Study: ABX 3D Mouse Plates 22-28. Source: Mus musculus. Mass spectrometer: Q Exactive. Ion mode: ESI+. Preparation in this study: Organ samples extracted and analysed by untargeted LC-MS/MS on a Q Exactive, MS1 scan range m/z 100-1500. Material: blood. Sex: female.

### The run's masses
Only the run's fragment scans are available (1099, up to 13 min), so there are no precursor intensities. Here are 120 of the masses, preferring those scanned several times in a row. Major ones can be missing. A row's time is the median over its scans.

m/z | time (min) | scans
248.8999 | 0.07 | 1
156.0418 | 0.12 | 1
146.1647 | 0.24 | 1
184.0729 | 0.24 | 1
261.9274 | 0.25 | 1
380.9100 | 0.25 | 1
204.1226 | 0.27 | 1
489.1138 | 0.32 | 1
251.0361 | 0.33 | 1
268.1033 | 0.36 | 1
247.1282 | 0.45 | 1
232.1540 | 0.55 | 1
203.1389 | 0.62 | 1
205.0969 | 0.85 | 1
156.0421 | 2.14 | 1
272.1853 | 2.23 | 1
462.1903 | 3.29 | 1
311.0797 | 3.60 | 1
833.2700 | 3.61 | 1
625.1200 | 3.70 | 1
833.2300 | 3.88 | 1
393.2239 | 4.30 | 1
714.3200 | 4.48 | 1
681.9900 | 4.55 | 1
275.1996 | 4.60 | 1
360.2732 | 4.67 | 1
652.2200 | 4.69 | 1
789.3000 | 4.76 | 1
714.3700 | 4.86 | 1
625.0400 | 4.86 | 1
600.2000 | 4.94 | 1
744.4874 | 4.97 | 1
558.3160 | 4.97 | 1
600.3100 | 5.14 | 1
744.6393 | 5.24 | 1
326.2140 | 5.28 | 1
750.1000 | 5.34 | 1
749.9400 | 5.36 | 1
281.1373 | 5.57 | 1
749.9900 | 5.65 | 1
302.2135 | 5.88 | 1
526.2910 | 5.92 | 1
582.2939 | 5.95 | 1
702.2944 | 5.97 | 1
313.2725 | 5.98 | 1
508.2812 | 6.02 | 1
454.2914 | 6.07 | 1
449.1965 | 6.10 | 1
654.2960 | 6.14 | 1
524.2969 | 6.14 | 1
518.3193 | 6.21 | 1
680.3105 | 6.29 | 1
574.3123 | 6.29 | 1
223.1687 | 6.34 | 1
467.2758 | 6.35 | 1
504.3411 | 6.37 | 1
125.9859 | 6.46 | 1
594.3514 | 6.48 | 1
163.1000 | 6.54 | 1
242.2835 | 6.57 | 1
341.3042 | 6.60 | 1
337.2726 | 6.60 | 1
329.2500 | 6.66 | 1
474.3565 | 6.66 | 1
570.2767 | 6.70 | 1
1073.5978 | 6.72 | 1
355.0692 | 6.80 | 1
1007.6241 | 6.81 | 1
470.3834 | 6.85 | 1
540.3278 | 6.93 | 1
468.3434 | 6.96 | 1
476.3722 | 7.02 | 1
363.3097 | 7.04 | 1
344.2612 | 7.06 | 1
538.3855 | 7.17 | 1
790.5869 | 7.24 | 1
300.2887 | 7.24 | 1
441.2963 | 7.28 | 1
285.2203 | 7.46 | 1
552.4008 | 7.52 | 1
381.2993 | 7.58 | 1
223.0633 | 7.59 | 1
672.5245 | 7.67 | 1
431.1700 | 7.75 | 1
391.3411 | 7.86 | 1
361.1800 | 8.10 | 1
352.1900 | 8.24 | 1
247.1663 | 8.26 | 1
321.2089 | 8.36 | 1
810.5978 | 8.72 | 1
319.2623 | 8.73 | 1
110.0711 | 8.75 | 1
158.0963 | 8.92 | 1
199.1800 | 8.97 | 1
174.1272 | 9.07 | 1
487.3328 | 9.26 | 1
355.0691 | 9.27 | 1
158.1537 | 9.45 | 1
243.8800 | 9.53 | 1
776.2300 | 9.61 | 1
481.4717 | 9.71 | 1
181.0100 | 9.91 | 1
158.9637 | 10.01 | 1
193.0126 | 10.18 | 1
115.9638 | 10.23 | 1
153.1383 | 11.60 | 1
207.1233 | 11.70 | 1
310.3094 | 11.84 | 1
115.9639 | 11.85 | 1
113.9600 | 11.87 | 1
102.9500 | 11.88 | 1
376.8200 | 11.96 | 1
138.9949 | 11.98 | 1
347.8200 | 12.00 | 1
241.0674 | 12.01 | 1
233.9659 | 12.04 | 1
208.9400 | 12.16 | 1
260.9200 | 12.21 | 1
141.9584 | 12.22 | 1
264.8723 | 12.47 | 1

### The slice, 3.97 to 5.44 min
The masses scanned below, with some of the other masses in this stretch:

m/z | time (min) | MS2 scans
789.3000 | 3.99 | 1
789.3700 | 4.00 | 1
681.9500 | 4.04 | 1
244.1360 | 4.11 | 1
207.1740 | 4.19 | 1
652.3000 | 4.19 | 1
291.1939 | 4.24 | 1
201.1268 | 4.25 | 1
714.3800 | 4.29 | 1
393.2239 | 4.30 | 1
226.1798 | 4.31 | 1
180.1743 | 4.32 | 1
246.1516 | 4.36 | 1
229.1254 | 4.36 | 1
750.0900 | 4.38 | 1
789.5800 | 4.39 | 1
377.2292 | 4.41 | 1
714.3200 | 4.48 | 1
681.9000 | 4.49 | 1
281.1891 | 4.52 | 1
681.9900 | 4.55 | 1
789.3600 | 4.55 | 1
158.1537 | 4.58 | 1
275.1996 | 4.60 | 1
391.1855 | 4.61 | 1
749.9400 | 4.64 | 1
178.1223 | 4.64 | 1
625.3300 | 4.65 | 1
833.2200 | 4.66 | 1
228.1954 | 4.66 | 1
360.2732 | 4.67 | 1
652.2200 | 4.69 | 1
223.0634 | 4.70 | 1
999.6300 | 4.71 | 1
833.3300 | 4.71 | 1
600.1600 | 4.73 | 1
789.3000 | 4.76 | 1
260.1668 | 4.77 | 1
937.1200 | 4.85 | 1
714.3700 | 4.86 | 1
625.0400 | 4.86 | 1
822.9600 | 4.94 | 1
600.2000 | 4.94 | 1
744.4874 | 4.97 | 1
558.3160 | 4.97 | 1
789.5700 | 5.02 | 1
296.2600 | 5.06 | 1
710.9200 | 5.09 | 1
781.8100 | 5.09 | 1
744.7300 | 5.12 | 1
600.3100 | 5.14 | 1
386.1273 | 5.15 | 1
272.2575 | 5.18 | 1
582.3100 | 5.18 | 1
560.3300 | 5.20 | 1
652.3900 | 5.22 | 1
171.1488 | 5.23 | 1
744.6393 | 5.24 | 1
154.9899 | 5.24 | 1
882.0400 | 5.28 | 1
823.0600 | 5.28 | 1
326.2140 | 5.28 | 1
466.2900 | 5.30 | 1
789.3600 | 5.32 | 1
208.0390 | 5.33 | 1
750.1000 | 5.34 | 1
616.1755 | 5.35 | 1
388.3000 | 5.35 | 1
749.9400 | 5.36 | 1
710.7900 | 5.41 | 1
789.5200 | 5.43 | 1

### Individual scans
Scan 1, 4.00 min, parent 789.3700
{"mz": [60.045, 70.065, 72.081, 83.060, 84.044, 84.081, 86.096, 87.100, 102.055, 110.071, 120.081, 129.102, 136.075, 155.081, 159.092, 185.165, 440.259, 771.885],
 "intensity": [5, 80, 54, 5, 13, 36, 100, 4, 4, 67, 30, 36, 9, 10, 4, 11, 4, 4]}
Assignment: Small ions: 129.102 C6H13N2O+, 120.081 C8H10N+, 110.071 C5H8N3+, 86.096 C5H12N+, 84.081 C5H10N+, 84.044 C4H6NO+, 72.081 C4H10N+, 70.065 C4H8N+.

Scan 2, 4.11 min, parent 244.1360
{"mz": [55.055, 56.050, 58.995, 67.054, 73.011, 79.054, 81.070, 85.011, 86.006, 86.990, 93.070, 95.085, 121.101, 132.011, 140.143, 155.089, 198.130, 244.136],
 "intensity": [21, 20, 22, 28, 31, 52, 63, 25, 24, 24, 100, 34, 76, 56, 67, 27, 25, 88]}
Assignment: Ion formula C12H22NO2S+; adduct and structure open. Likely class: Carboxylic acids and derivatives.
Peak formulas, by exact mass:
- 244.136: C12H22NO2S+ (precursor)
- 198.130: C11H20NS+
- 155.089: C9H15S+
- 140.143: C9H18N+
- 132.011: C4H6NO2S+
- 121.101: C9H13+
- 95.085: C7H11+
- 93.070: C7H9+
- 86.990: C3H3OS+
- 86.006: C3H4NS+
- 85.011: C4H5S+
- 81.070: C6H9+
- 79.054: C6H7+
- 73.011: C3H5S+
- 67.054: C5H7+
- 58.995: C2H3S+
- 56.050: C3H6N+
- 55.055: C4H7+

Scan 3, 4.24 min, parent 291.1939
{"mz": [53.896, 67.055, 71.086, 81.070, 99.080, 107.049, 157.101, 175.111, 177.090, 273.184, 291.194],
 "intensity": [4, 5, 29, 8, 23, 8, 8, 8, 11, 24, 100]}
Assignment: Tentative composition C18H27O3+.
Peak formulas, by exact mass:
- 291.194: C18H27O3+ (precursor)
- 273.184: C18H25O2+
- 177.090: C11H13O2+
- 175.111: C12H15O+
- 157.101: C12H13+
- 107.049: C7H7O+
- 99.080: C6H11O+
- 81.070: C6H9+
- 71.086: C5H11+
- 67.055: C5H7+

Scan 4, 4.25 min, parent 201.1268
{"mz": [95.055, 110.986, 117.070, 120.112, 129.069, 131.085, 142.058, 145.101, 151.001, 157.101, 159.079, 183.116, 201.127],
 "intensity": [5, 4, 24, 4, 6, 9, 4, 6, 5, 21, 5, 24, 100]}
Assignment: Ion formula C14H17O+; adduct and structure open.
Peak formulas, by exact mass:
- 201.127: C14H17O+ (precursor)
- 183.116: C14H15+
- 159.079: C11H11O+
- 157.101: C12H13+
- 145.101: C11H13+
- 131.085: C10H11+
- 129.069: C10H9+
- 117.070: C9H9+

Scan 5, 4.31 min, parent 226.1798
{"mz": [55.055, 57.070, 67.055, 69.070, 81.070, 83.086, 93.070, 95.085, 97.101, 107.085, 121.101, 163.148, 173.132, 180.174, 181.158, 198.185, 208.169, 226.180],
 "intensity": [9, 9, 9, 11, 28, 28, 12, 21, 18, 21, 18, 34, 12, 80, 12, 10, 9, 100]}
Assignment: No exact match. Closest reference: FA 13:1;O2 ([M+H-H2O]+ 227.1642), shifted by -0.9840 (+HN -O). Ion formula C13H24NO2+. Probably O replaced by NH (such as acid to amide); the site is not known. Treat the relationship as a lead only.
Peak formulas, by exact mass:
- 226.180: C13H24NO2+ (precursor)
- 181.158: C12H21O+
- 180.174: C12H22N+
- 163.148: C12H19+
- 121.101: C9H13+
- 107.085: C8H11+
- 97.101: C7H13+
- 95.085: C7H11+
- 93.070: C7H9+
- 83.086: C6H11+
- 81.070: C6H9+
- 69.070: C5H9+
- 67.055: C5H7+
- 57.070: C4H9+
- 55.055: C4H7+

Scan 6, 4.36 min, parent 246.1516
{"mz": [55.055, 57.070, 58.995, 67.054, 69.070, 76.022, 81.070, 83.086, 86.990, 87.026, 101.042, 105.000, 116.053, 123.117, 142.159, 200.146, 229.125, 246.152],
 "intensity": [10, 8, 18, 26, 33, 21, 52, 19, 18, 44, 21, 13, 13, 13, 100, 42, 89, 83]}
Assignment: [M+H]+ of C12H23NO2S, probably 2-octyl-1,3-thiazolidine-4-carboxylic acid, CCCCCCCCC1NC(C(=O)O)CS1. Likely class: Carboxylic acids and derivatives.
Peak formulas, by exact mass:
- 246.152: C12H24NO2S+ (precursor)
- 229.125: C12H21O2S+
- 200.146: C11H22NS+
- 142.159: C9H20N+
- 123.117: C9H15+
- 116.053: C5H10NS+
- 105.000: C3H5O2S+
- 101.042: C5H9S+
- 87.026: C4H7S+
- 86.990: C3H3OS+
- 83.086: C6H11+
- 81.070: C6H9+
- 76.022: C2H6NS+
- 69.070: C5H9+
- 67.054: C5H7+
- 58.995: C2H3S+
- 57.070: C4H9+
- 55.055: C4H7+
Ranked candidates for C12H23NO2S [M+H]+:
- 2-octyl-1,3-thiazolidine-4-carboxylic acid, CCCCCCCCC1NC(C(=O)O)CS1 70%
- not listed 30%

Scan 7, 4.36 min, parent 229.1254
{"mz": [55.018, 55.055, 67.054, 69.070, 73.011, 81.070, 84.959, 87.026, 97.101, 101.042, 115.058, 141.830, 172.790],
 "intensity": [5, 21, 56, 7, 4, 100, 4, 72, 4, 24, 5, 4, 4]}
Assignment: Elutes with scan 6, and the two masses fit one molecule, C12H23NO2S, as [M+H]+ there and [M+H-NH3]+ here. That would make the ion C12H21O2S+.
Peak formulas, by exact mass:
- 115.058: C6H11S+
- 101.042: C5H9S+
- 97.101: C7H13+
- 87.026: C4H7S+
- 81.070: C6H9+
- 73.011: C3H5S+
- 69.070: C5H9+
- 67.054: C5H7+
- 55.055: C4H7+
- 55.018: C3H3O+

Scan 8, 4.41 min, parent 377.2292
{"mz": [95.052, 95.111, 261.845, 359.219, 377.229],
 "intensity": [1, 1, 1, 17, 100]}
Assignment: Ion formula C20H34NaO5+; adduct and structure open.
Peak formulas, by exact mass:
- 377.229: C20H34NaO5+ (precursor)
- 359.219: C20H32NaO4+
Ranked candidates for C20H34O5 [M+Na]+:
- 13,14-dihydro-15-keto Prostaglandin E1, CCCCCC(=O)CCC1C(O)CC(=O)C1CCCCCCC(=O)O 11%
- not listed 89%

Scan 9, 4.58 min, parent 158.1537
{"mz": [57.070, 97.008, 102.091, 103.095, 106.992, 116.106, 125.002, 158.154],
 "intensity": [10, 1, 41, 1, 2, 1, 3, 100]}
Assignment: Likely formula C9H19NO ([M+H]+, ion C9H20NO+).
Peak formulas, by exact mass:
- 158.154: C9H20NO+ (precursor)
- 102.091: C5H12NO+
- 57.070: C4H9+

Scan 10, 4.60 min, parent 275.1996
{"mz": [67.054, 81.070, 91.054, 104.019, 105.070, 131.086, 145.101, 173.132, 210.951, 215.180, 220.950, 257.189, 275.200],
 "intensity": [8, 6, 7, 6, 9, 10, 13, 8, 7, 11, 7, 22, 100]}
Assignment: Ion formula C18H27O2+; adduct and structure open.
Peak formulas, by exact mass:
- 275.200: C18H27O2+ (precursor)
- 257.189: C18H25O+
- 215.180: C16H23+
- 173.132: C13H17+
- 145.101: C11H13+
- 131.086: C10H11+
- 105.070: C8H9+
- 91.054: C7H7+
- 81.070: C6H9+
- 67.054: C5H7+

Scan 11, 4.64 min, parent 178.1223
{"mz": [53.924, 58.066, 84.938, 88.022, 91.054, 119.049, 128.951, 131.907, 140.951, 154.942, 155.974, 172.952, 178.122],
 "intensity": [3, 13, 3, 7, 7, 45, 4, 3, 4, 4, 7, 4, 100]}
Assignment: Ion formula C11H16NO+; adduct and structure open.
Peak formulas, by exact mass:
- 178.122: C11H16NO+ (precursor)
- 119.049: C8H7O+
- 91.054: C7H7+
- 58.066: C3H8N+
Ranked candidates for C11H16NO [M]+:
- trimethyl(phenacyl)azanium, C[N+](C)(C)CC(=O)c1ccccc1 23%
- (3-formylphenyl)methyl-trimethylazanium, C[N+](C)(C)Cc1cccc(C=O)c1 18%
- (2-formylphenyl)methyl-trimethylazanium, C[N+](C)(C)Cc1ccccc1C=O 17%
- (4-formylphenyl)methyl-trimethylazanium, C[N+](C)(C)Cc1ccc(C=O)cc1 4%
- not listed 38%

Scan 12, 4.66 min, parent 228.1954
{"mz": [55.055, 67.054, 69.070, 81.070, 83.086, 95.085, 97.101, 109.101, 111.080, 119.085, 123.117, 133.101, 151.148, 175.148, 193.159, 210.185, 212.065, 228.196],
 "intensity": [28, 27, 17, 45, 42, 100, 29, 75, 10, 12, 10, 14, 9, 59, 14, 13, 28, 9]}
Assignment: Ion formula C13H26NO2+; adduct and structure open.
Peak formulas, by exact mass:
- 228.196: C13H26NO2+ (precursor)
- 210.185: C13H24NO+
- 193.159: C13H21O+
- 175.148: C13H19+
- 151.148: C11H19+
- 133.101: C10H13+
- 123.117: C9H15+
- 119.085: C9H11+
- 111.080: C7H11O+
- 109.101: C8H13+
- 97.101: C7H13+
- 95.085: C7H11+
- 83.086: C6H11+
- 81.070: C6H9+
- 69.070: C5H9+
- 67.054: C5H7+
- 55.055: C4H7+

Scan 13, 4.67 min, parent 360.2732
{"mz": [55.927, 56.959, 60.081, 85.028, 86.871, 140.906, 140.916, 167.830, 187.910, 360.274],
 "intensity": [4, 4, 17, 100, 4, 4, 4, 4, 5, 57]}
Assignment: [M+H]+ of CAR 12:0;O, C19H37NO5 (rule-based lipid annotation). Only the carbons, unsaturation and extra oxygens of the chain are known.
Peak formulas, by exact mass:
- 360.274: C19H38NO5+ (precursor)
- 85.028: C4H5O2+
- 60.081: C3H10N+

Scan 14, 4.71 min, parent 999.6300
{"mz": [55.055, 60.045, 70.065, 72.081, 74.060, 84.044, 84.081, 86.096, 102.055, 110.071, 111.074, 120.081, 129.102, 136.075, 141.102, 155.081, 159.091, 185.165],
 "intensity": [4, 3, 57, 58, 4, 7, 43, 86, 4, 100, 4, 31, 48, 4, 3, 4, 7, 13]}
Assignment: Small ions: 159.091 C10H11N2+, 129.102 C6H13N2O+, 120.081 C8H10N+, 110.071 C5H8N3+, 86.096 C5H12N+, 84.081 C5H10N+, 84.044 C4H6NO+, 72.081 C4H10N+, 70.065 C4H8N+.

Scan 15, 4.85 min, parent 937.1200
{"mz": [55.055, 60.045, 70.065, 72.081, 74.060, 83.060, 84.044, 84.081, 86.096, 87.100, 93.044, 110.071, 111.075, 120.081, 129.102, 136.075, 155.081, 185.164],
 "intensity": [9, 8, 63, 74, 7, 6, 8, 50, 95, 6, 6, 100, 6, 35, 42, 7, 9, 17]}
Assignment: Small ions: 155.081 C7H11N2O2+, 136.075 C8H10NO+, 129.102 C6H13N2O+, 120.081 C8H10N+, 110.071 C5H8N3+, 93.044 C5H5N2+, 86.096 C5H12N+, 84.081 C5H10N+, 84.044 C4H6NO+, 83.060 C4H7N2+, 74.060 C3H8NO+, 72.081 C4H10N+, 70.065 C4H8N+, 60.045 C2H6NO+, 55.055 C4H7+.

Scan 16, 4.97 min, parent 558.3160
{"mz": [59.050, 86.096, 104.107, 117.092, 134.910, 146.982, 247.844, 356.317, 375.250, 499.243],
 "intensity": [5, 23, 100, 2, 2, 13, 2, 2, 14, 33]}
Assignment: Likely formula C26H50NO8P ([M+Na]+, ion C26H50NNaO8P+). Likely class: Glycerophospholipids.
Peak formulas, by exact mass:
- 499.243: C23H41NaO8P+
- 375.250: C21H36NaO4+
- 146.982: C2H5NaO4P+
- 104.107: C5H14NO+
- 86.096: C5H12N+
- 59.050: C3H7O+

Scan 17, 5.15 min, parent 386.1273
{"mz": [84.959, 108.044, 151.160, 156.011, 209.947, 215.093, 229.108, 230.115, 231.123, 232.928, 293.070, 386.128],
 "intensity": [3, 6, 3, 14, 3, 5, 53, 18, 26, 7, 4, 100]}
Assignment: Level 3: related to the [M+H]+ ion of Sulfapyrazole, Cc1cc(NS(=O)(=O)c2ccc(N)cc2)n(-c2ccccc2)n1, with +C2H3NO (+57.0215 Da). Likely C18H19N5O3S, observed as [M+H]+. The scaffold is a hypothesis.
Peak formulas, by exact mass:
- 386.128: C18H20N5O3S+ (precursor)
- 293.070: C12H13N4O3S+
- 231.123: C12H15N4O+
- 230.115: C12H14N4O+•
- 229.108: C12H13N4O+
- 215.093: C11H11N4O+
- 156.011: C6H6NO2S+
- 108.044: C6H6NO+

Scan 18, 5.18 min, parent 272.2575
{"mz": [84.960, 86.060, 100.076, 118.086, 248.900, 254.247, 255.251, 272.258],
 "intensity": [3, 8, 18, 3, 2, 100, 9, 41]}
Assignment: Likely formula C16H33NO2 ([M+H]+, ion C16H34NO2+).
Peak formulas, by exact mass:
- 272.258: C16H34NO2+ (precursor)
- 254.247: C16H32NO+
- 100.076: C5H10NO+
- 86.060: C4H8NO+
Ranked candidates for C16H33NO2 [M+H]+:
- CCCCCCCCCCCCN1CCOC(O)C1 (in silico) 11%
- not listed 89%

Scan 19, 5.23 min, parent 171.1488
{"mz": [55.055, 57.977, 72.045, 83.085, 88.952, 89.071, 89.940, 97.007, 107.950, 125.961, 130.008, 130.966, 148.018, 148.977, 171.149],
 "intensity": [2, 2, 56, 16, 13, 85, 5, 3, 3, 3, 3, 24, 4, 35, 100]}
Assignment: [M+H]+ of C9H18N2O; best candidate, uncertain: 3-Cyclohexyl-1,1-dimethylurea, CN(C)C(=O)NC1CCCCC1.
Peak formulas, by exact mass:
- 171.149: C9H19N2O+ (precursor)
- 89.071: C3H9N2O+
- 83.085: C6H11+
- 72.045: C3H6NO+
Ranked candidates for C9H18N2O [M+H]+:
- 3-Cyclohexyl-1,1-dimethylurea, CN(C)C(=O)NC1CCCCC1 59%
- not listed 41%

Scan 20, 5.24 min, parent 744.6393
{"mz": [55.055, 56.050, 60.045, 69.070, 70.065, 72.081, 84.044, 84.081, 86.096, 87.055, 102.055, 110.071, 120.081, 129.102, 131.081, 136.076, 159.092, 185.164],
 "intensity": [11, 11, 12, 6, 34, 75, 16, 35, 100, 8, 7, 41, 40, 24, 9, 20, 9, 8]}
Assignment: Small ions: 159.092 C10H11N2+, 136.076 C8H10NO+, 131.081 C5H11N2O2+, 120.081 C8H10N+, 110.071 C5H8N3+, 102.055 C4H8NO2+, 87.055 C3H7N2O+, 86.096 C5H12N+, 84.081 C5H10N+, 84.044 C4H6NO+, 72.081 C4H10N+, 70.065 C4H8N+, 69.070 C5H9+, 60.045 C2H6NO+, 56.050 C3H6N+, 55.055 C4H7+.

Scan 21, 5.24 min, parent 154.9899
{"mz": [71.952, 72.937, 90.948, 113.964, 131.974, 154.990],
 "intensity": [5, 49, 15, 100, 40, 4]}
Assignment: Reads as inorganic or metal-containing ion.

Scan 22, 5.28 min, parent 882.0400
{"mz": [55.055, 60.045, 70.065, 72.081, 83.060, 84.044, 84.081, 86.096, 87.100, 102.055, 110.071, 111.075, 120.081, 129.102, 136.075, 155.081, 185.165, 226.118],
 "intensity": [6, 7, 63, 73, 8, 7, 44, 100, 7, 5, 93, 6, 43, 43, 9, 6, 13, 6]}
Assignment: Small ions: 155.081 C7H11N2O2+, 136.075 C8H10NO+, 129.102 C6H13N2O+, 120.081 C8H10N+, 110.071 C5H8N3+, 102.055 C4H8NO2+, 86.096 C5H12N+, 84.081 C5H10N+, 84.044 C4H6NO+, 83.060 C4H7N2+, 72.081 C4H10N+, 70.065 C4H8N+, 60.045 C2H6NO+, 55.055 C4H7+.

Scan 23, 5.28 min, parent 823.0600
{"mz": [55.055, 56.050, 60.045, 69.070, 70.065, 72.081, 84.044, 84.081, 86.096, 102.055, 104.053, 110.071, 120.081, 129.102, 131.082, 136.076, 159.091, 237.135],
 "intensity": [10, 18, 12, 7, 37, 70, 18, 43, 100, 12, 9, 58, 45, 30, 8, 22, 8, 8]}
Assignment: Small ions: 159.091 C10H11N2+, 136.076 C8H10NO+, 131.082 C5H11N2O2+, 129.102 C6H13N2O+, 120.081 C8H10N+, 110.071 C5H8N3+, 102.055 C4H8NO2+, 86.096 C5H12N+, 84.081 C5H10N+, 84.044 C4H6NO+, 72.081 C4H10N+, 70.065 C4H8N+, 69.070 C5H9+, 60.045 C2H6NO+, 56.050 C3H6N+, 55.055 C4H7+.

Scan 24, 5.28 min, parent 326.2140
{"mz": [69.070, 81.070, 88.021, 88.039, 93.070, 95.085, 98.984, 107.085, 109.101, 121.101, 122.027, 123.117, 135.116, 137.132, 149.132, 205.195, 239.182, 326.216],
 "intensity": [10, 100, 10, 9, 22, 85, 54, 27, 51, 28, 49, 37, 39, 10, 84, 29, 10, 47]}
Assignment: [M+H]+ of C18H31NO2S; best candidate, uncertain: S-farnesylcysteine, CC(C)=CCCC(C)=CCCC(C)=CCSCC(N)C(=O)O. Likely class: Prenol lipids.
Peak formulas, by exact mass:
- 326.216: C18H32NO2S+ (precursor)
- 239.182: C15H27S+
- 205.195: C15H25+
- 149.132: C11H17+
- 137.132: C10H17+
- 135.116: C10H15+
- 123.117: C9H15+
- 122.027: C3H8NO2S+
- 121.101: C9H13+
- 109.101: C8H13+
- 107.085: C8H11+
- 95.085: C7H11+
- 93.070: C7H9+
- 88.039: C3H6NO2+
- 88.021: C3H6NS+
- 81.070: C6H9+
- 69.070: C5H9+
Ranked candidates for C18H31NO2S [M+H]+:
- S-farnesylcysteine, CC(C)=CCCC(C)=CCCC(C)=CCSCC(N)C(=O)O 70%
- CC(C)=CCCC(C)=CCCC(C)=CCNC(CS)C(=O)O 8%
- not listed 22%

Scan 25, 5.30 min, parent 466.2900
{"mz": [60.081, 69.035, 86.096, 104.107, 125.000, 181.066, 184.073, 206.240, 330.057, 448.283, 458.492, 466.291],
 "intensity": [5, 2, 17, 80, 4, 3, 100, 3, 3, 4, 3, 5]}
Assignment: [M+H]+ of LPC 14:1, C22H44NO7P (rule-based lipid annotation).
Peak formulas, by exact mass:
- 466.291: C22H45NO7P+ (precursor)
- 448.283: C22H43NO6P+
- 184.073: C5H15NO4P+
- 104.107: C5H14NO+
- 86.096: C5H12N+
- 60.081: C3H10N+

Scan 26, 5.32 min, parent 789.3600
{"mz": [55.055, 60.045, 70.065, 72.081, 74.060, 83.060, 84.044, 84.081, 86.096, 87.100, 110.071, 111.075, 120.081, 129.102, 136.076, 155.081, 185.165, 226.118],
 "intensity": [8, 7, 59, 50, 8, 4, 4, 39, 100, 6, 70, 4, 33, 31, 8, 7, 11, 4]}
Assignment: Small ions: 155.081 C7H11N2O2+, 136.076 C8H10NO+, 129.102 C6H13N2O+, 120.081 C8H10N+, 110.071 C5H8N3+, 86.096 C5H12N+, 84.081 C5H10N+, 74.060 C3H8NO+, 72.081 C4H10N+, 70.065 C4H8N+, 60.045 C2H6NO+, 55.055 C4H7+.

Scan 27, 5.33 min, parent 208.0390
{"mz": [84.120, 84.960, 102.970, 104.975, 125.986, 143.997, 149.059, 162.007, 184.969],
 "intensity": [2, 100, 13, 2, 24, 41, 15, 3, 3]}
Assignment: Reads as inorganic or metal-containing ion.

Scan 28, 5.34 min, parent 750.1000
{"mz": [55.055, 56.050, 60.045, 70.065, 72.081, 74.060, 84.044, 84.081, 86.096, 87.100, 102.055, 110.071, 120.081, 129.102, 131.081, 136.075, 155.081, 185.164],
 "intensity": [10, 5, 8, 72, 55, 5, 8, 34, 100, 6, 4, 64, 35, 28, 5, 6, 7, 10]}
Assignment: Small ions: 155.081 C7H11N2O2+, 136.075 C8H10NO+, 129.102 C6H13N2O+, 120.081 C8H10N+, 110.071 C5H8N3+, 86.096 C5H12N+, 84.081 C5H10N+, 84.044 C4H6NO+, 74.060 C3H8NO+, 72.081 C4H10N+, 70.065 C4H8N+, 60.045 C2H6NO+, 55.055 C4H7+.

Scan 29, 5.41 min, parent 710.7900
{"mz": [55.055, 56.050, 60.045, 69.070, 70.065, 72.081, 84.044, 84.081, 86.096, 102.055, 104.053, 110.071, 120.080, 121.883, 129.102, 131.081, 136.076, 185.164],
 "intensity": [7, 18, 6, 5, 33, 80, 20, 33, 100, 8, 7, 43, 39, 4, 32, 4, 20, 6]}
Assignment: Small ions: 136.076 C8H10NO+, 129.102 C6H13N2O+, 120.080 C8H10N+, 110.071 C5H8N3+, 102.055 C4H8NO2+, 86.096 C5H12N+, 84.081 C5H10N+, 84.044 C4H6NO+, 72.081 C4H10N+, 70.065 C4H8N+, 69.070 C5H9+, 60.045 C2H6NO+, 56.050 C3H6N+, 55.055 C4H7+.

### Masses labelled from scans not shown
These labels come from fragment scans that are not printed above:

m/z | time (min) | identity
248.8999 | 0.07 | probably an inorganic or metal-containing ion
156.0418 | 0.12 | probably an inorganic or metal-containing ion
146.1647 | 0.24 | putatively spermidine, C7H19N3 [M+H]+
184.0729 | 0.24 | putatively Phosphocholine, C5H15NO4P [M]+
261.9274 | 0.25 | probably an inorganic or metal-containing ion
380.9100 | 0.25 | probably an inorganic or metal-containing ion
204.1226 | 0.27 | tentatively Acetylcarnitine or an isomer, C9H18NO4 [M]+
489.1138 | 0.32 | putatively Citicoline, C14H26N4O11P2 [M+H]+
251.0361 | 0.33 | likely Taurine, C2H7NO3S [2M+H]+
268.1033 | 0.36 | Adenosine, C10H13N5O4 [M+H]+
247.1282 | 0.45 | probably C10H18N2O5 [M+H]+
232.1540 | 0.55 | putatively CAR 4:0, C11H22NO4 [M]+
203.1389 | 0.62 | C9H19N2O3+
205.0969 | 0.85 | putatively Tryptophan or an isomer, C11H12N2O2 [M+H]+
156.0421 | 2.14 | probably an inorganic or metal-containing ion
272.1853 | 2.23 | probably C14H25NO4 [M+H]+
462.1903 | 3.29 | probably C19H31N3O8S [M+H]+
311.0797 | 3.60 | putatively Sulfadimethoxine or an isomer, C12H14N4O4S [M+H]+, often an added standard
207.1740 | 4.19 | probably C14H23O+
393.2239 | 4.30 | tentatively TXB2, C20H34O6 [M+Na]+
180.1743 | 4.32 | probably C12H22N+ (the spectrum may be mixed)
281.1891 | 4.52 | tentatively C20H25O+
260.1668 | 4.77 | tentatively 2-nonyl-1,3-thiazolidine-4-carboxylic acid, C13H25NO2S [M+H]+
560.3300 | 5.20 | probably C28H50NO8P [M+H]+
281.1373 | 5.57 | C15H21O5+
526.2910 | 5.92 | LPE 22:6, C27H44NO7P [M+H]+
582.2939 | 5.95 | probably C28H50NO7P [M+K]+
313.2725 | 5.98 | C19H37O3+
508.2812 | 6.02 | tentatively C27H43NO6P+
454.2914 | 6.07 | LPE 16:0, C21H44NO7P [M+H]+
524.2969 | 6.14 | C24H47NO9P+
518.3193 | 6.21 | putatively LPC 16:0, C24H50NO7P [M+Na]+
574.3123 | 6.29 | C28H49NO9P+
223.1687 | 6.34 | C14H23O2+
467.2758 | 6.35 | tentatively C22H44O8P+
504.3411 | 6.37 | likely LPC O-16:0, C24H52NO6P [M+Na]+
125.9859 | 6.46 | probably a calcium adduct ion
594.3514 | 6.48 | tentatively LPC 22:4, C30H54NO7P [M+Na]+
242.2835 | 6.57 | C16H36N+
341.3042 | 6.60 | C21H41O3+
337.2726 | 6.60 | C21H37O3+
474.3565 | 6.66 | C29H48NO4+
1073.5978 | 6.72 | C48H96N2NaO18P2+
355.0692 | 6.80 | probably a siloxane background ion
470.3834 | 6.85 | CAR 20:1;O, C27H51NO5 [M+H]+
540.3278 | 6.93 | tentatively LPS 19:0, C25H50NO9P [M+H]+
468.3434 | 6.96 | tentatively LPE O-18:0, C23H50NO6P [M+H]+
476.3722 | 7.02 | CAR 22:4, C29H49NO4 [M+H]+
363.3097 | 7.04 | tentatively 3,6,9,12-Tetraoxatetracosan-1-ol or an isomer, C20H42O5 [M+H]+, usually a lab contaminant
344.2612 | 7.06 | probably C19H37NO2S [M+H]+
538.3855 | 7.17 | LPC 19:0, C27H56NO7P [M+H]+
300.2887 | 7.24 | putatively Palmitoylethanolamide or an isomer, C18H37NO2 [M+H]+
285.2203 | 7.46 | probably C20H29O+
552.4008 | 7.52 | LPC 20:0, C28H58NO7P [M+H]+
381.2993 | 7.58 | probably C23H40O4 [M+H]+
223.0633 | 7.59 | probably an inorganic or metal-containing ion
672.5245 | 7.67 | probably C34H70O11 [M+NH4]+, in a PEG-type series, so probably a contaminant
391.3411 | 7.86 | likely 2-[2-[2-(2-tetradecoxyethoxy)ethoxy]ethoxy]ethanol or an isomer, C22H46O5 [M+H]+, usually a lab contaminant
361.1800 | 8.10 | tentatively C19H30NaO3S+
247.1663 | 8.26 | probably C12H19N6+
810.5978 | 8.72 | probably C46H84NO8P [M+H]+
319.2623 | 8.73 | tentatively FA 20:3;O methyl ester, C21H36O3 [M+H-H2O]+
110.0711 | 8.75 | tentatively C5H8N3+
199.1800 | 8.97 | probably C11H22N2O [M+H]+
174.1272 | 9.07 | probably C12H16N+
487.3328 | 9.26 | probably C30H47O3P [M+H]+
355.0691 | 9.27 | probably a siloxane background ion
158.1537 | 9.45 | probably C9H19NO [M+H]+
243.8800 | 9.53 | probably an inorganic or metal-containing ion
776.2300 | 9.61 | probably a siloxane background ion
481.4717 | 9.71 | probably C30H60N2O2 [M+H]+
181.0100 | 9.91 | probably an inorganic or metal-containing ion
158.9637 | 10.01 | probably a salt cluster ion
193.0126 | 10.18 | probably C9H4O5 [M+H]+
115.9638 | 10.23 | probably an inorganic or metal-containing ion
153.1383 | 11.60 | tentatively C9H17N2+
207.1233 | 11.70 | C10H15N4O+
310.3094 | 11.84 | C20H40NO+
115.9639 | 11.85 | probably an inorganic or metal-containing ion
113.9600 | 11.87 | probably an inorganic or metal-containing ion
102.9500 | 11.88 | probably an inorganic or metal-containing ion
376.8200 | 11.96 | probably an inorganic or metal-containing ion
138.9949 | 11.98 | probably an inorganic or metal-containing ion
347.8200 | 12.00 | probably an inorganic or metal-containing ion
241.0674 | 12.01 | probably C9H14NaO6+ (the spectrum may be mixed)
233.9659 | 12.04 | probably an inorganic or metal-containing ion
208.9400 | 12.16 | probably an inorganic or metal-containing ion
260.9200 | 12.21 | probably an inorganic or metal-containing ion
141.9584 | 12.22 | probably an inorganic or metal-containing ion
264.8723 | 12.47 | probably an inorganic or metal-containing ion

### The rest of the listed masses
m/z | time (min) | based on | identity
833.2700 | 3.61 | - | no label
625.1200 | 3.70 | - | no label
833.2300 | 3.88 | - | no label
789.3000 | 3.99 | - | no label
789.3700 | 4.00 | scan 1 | no label
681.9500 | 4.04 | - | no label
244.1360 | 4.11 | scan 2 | C12H22NO2S+
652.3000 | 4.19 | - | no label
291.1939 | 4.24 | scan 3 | tentatively C18H27O3+
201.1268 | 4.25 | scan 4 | C14H17O+
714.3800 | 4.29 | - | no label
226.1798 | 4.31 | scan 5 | C13H24NO2+
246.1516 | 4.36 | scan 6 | likely 2-octyl-1,3-thiazolidine-4-carboxylic acid, C12H23NO2S [M+H]+
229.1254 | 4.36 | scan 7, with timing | probably [M+H-NH3]+ of the molecule that gives 246.1516 (likely 2-octyl-1,3-thiazolidine-4-carboxylic acid)
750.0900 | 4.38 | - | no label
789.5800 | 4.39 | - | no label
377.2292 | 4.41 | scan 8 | C20H34NaO5+
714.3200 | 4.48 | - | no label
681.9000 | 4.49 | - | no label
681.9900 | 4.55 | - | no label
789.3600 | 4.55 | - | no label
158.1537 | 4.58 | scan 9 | probably C9H19NO [M+H]+
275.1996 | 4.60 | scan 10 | C18H27O2+
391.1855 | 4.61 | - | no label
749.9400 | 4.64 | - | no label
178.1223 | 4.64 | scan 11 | C11H16NO+
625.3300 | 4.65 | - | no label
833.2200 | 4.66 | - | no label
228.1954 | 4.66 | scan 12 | C13H26NO2+
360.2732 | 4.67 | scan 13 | CAR 12:0;O, C19H37NO5 [M+H]+
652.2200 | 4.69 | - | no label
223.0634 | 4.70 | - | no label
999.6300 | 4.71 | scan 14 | no label
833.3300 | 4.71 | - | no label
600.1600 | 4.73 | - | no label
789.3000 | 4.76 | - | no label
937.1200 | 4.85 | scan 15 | no label
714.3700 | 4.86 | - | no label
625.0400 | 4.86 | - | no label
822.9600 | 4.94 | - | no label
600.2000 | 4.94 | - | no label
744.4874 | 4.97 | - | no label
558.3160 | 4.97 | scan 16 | probably C26H50NO8P [M+Na]+
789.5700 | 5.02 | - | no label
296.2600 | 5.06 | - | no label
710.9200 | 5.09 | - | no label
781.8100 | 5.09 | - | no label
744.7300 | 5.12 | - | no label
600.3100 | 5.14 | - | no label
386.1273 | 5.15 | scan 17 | probably C18H19N5O3S [M+H]+
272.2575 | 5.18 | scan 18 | probably C16H33NO2 [M+H]+
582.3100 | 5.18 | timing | probably [M+Na]+ of the molecule that gives 560.3300 (C28H50NO8P)
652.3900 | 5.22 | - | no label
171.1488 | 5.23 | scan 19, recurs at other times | tentatively 3-Cyclohexyl-1,1-dimethylurea, C9H18N2O [M+H]+ (perhaps background, or a peak's tail)
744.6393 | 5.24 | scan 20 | no label
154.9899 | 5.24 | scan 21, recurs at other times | probably an inorganic or metal-containing ion (perhaps background, or a peak's tail)
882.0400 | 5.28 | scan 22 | no label
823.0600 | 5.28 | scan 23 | no label
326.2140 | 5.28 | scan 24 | tentatively S-farnesylcysteine, C18H31NO2S [M+H]+
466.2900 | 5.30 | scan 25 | LPC 14:1, C22H44NO7P [M+H]+
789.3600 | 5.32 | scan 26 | no label
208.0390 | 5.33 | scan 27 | probably an inorganic or metal-containing ion
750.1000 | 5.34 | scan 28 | no label
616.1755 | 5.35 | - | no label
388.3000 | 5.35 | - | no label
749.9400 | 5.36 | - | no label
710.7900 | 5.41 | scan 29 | no label
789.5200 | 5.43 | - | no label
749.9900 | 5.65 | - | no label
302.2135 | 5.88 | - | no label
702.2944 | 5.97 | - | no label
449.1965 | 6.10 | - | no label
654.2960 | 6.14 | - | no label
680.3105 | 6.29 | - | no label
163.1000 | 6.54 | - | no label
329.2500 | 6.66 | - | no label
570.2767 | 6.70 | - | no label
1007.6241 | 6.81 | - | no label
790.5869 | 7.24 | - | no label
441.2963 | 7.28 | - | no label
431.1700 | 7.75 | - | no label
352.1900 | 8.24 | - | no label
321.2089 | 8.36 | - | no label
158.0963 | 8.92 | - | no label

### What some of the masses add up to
- At 4.36 min, 2 masses probably come from one molecule, likely 2-octyl-1,3-thiazolidine-4-carboxylic acid (C12H23NO2S): 246.1516 [M+H]+ and 229.1254 [M+H-NH3]+.
- At 5.20 min, 2 masses probably come from one molecule, C28H50NO8P: 560.3300 [M+H]+ and 582.3100 [M+Na]+.